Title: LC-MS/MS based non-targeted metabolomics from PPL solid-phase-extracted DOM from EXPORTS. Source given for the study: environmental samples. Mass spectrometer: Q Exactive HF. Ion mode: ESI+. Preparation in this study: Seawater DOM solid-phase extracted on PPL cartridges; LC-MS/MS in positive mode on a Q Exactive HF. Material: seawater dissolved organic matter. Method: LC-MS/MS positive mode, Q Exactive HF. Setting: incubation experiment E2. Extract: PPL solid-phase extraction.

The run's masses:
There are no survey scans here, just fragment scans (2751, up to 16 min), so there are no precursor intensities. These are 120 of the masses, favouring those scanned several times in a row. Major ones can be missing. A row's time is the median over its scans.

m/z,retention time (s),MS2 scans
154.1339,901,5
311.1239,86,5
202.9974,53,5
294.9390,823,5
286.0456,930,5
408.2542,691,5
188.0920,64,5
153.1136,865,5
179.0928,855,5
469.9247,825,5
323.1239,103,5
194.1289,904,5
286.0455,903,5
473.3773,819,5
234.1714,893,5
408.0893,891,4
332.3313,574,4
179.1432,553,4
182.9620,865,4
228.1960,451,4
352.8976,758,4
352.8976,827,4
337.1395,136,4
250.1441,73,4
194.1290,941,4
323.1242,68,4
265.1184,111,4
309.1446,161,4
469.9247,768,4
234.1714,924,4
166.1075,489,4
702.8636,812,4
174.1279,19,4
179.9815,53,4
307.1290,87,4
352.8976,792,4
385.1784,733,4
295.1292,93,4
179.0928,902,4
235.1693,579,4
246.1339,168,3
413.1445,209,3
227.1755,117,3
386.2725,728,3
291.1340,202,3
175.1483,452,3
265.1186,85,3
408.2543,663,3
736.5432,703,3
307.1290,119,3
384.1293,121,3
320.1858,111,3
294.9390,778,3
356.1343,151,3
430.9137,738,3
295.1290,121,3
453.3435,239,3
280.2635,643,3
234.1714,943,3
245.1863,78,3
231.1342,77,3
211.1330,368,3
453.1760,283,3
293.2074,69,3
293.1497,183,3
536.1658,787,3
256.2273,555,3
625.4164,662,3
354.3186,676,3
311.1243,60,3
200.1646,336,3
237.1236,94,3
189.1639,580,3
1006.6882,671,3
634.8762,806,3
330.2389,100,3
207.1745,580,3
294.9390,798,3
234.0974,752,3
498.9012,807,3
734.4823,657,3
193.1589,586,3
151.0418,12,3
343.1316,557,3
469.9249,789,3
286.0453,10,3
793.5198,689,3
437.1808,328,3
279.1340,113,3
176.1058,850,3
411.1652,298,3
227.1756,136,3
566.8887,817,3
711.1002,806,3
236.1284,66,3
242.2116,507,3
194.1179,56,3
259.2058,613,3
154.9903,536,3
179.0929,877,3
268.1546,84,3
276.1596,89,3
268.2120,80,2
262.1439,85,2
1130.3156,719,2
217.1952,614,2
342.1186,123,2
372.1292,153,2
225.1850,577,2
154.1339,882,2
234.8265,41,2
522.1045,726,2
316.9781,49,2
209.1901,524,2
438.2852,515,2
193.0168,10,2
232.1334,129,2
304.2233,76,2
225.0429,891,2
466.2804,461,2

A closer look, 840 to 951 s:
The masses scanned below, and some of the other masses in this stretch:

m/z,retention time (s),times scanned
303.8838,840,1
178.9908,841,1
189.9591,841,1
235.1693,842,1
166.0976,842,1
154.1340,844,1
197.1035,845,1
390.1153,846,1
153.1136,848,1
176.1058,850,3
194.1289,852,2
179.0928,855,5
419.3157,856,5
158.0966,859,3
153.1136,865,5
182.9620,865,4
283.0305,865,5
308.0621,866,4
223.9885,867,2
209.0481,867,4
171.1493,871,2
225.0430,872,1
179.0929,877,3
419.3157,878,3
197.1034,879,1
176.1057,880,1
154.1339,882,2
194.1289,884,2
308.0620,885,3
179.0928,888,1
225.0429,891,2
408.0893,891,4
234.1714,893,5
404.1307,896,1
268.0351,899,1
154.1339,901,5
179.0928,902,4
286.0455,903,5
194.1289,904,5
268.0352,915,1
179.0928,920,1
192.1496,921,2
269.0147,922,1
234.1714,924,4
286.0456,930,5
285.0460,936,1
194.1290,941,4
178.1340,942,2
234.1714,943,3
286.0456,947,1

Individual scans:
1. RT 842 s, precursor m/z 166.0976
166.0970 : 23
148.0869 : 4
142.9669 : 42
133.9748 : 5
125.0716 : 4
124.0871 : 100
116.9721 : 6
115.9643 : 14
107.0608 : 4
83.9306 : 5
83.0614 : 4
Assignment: Ion C8H12N3O+, likely [M+H]+ of C8H11N3O; structure open. (p = 0.88).
Fragment ions:
- 107.0608 C6H7N2+ loss of C2H5NO
- 124.0871 C6H10N3+ loss of C2H2O
- 125.0716 C6H9N2O+ loss of C2H3N
- 148.0869 C8H10N3+ loss of H2O
- 166.0970 C8H12N3O+ (precursor)
Structure candidates for C8H11N3O [M+H]+, most likely first:
- N-(2,5-dimethylpyrimidin-4-yl)acetamide, CC(=O)Nc1nc(C)ncc1C (in silico), p=0.08
- N-(4,6-dimethylpyrimidin-2-yl)acetamide, CC(=O)Nc1nc(C)cc(C)n1, p=0.04
- something else, p=0.88

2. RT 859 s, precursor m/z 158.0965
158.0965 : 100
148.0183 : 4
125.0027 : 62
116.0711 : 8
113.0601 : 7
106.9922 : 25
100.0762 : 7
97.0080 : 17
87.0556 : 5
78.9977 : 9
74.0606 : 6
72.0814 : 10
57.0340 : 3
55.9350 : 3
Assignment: No formula scored well. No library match.

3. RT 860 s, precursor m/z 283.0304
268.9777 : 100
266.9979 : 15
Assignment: Likely inorganic or metal-containing ion. (p = 0.80)

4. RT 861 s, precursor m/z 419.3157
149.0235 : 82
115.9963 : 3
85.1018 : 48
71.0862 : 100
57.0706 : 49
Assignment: Ion C26H43O4+, likely [M+H]+ of C26H42O4; structure open. (p = 0.98). Class: Benzene and substituted derivatives.
Fragment ions:
- 57.0706 C4H9+
- 71.0862 C5H11+
- 85.1018 C6H13+
- 149.0235 C8H5O3+

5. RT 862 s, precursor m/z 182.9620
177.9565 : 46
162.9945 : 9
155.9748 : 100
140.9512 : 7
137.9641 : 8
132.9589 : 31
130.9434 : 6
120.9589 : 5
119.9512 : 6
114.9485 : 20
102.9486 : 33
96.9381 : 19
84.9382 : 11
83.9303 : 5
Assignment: Likely inorganic or metal-containing ion. (p = 0.80)

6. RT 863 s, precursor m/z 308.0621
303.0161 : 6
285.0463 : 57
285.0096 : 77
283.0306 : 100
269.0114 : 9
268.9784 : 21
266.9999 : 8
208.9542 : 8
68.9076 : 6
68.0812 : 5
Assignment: Likely metal adduct ion. (p = 0.62)

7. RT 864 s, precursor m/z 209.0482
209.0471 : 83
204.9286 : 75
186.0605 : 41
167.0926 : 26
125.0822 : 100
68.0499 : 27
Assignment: Likely inorganic or metal-containing ion. A better scan would help confirm this. (p = 0.78)

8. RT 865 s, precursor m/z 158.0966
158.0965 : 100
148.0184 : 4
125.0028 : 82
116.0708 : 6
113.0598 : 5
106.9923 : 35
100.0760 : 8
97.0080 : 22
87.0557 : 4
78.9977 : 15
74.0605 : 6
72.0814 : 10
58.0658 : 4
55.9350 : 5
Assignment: No formula scored well. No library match.

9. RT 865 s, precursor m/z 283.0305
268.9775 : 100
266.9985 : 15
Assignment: Likely inorganic or metal-containing ion. (p = 0.80)

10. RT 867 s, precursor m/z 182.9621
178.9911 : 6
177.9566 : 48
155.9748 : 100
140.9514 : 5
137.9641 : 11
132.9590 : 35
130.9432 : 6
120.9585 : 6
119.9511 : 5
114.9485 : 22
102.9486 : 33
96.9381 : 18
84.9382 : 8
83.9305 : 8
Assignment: Likely inorganic or metal-containing ion. (p = 0.80)

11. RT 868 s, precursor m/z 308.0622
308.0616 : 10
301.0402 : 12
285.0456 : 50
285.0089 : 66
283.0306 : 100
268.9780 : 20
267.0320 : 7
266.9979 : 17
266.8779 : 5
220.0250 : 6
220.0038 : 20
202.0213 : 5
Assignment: Likely metal adduct ion. (p = 0.62)

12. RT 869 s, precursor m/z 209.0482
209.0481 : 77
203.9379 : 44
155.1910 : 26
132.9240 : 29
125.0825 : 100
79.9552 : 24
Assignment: Likely inorganic or metal-containing ion. A better scan would help confirm this. (p = 0.78)

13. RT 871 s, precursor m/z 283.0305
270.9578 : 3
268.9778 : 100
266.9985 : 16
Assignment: Likely inorganic or metal-containing ion. (p = 0.80)

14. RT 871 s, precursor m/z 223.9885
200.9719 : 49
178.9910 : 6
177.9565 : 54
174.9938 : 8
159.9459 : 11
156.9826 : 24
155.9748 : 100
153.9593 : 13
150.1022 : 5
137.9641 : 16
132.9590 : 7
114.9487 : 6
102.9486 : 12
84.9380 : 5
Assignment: Likely inorganic or metal-containing ion. (p = 0.80)

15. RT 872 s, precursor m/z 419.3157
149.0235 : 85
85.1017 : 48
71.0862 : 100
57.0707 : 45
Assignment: Ion C26H43O4+, likely [M+H]+ of C26H42O4; structure open. (p = 0.98). Class: Benzene and substituted derivatives.
Fragment ions:
- 57.0707 C4H9+
- 71.0862 C5H11+
- 85.1017 C6H13+
- 149.0235 C8H5O3+

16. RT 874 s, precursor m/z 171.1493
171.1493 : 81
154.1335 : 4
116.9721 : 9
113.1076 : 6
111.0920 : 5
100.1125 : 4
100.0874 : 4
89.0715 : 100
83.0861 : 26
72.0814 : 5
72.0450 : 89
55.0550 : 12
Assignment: Ion C9H19N2O+, likely [M+H]+ of C9H18N2O; structure open. (p = 0.90).
Fragment ions:
- 55.0550 C4H7+
- 72.0450 C3H6NO+ loss of C6H13N
- 72.0814 C4H10N+ loss of C5H9NO
- 83.0861 C6H11+ loss of C3H8N2O
- 89.0715 C3H9N2O+ loss of C6H10
- 100.1125 C6H14N+ loss of C3H5NO
- 111.0920 C6H11N2+ loss of C3H8O
- 113.1076 C6H13N2+ loss of C3H6O
- 171.1493 C9H19N2O+ (precursor)
Structure candidates for C9H18N2O [M+H]+, most likely first:
- 3-Cyclohexyl-1,1-dimethylurea, CN(C)C(=O)NC1CCCCC1, p=0.14
- something else, p=0.86

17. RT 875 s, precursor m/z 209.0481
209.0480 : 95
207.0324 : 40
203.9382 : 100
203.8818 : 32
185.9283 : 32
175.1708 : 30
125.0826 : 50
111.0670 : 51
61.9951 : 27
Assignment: Likely inorganic or metal-containing ion. A better scan would help confirm this. (p = 0.78)

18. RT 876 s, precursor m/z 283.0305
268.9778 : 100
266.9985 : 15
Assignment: Likely inorganic or metal-containing ion. (p = 0.80)

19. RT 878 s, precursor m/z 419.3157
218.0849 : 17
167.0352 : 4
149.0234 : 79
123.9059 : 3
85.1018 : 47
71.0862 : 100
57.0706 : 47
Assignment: Ion C26H43O4+, likely [M+H]+ of C26H42O4; structure open. (p = 0.97). Class: Benzene and substituted derivatives.
Fragment ions:
- 57.0706 C4H9+
- 71.0862 C5H11+
- 85.1018 C6H13+
- 149.0234 C8H5O3+

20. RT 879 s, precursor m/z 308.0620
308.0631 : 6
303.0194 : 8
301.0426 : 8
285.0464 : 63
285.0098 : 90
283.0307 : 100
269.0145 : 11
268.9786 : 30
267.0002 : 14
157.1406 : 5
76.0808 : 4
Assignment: Likely metal adduct ion. (p = 0.62)

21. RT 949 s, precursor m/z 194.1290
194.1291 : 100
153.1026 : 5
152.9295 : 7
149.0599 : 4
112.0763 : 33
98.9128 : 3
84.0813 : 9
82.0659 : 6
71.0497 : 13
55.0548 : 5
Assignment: Ion C10H16N3O+, likely [M+H]+ of C10H15N3O; structure open. (p = 0.70).
Fragment ions:
- 55.0548 C4H7+
- 71.0497 C4H7O+
- 82.0659 C5H8N+
- 84.0813 C5H10N+
- 112.0763 C6H10NO+ loss of C4H6N2
- 153.1026 C8H13N2O+ loss of C2H3N
- 194.1291 C10H16N3O+ (precursor)

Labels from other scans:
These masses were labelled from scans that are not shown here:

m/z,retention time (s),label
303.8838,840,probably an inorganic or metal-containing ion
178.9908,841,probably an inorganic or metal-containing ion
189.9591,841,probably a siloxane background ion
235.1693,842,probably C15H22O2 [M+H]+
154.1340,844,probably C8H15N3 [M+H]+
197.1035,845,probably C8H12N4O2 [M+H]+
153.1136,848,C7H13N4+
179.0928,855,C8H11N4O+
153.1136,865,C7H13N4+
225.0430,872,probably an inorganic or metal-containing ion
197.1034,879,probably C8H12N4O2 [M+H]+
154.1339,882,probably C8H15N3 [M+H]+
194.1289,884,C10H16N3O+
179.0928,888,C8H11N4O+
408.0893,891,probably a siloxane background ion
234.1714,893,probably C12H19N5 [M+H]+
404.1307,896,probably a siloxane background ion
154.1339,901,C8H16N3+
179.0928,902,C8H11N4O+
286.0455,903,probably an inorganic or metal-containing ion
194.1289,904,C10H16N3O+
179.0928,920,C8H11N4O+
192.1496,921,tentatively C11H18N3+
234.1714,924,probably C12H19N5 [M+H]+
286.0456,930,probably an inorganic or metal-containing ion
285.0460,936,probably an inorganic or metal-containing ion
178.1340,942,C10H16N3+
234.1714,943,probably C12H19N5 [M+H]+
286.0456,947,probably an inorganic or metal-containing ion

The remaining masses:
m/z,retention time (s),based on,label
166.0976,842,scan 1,probably C8H11N3O [M+H]+
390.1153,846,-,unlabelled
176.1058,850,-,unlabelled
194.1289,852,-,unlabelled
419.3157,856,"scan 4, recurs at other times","probably C26H42O4 [M+H]+ (perhaps background, or a peak's tail)"
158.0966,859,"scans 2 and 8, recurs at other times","unlabelled (perhaps background, or a peak's tail)"
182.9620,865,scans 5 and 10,probably an inorganic or metal-containing ion
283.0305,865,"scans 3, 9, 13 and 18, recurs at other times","probably an inorganic or metal-containing ion (perhaps background, or a peak's tail)"
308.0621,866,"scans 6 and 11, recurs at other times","probably a metal adduct ion (perhaps background, or a peak's tail)"
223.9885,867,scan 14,probably an inorganic or metal-containing ion
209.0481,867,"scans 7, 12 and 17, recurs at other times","probably an inorganic or metal-containing ion (perhaps background, or a peak's tail)"
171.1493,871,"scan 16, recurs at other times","probably C9H18N2O [M+H]+ (perhaps background, or a peak's tail)"
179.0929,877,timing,probably [M+H-H2O]+ of the molecule that gives 197.1034 (C8H12N4O2)
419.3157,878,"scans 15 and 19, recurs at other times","probably C26H42O4 [M+H]+ (perhaps background, or a peak's tail)"
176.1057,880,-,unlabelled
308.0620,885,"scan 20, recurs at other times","probably a metal adduct ion (perhaps background, or a peak's tail)"
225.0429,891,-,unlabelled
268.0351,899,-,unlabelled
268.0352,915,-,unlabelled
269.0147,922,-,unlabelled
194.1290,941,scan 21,probably C10H15N3O [M+H]+

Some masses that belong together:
- At 879 s, 2 masses probably come from one molecule, C8H12N4O2: 197.1034 [M+H]+ and 179.0929 [M+H-H2O]+.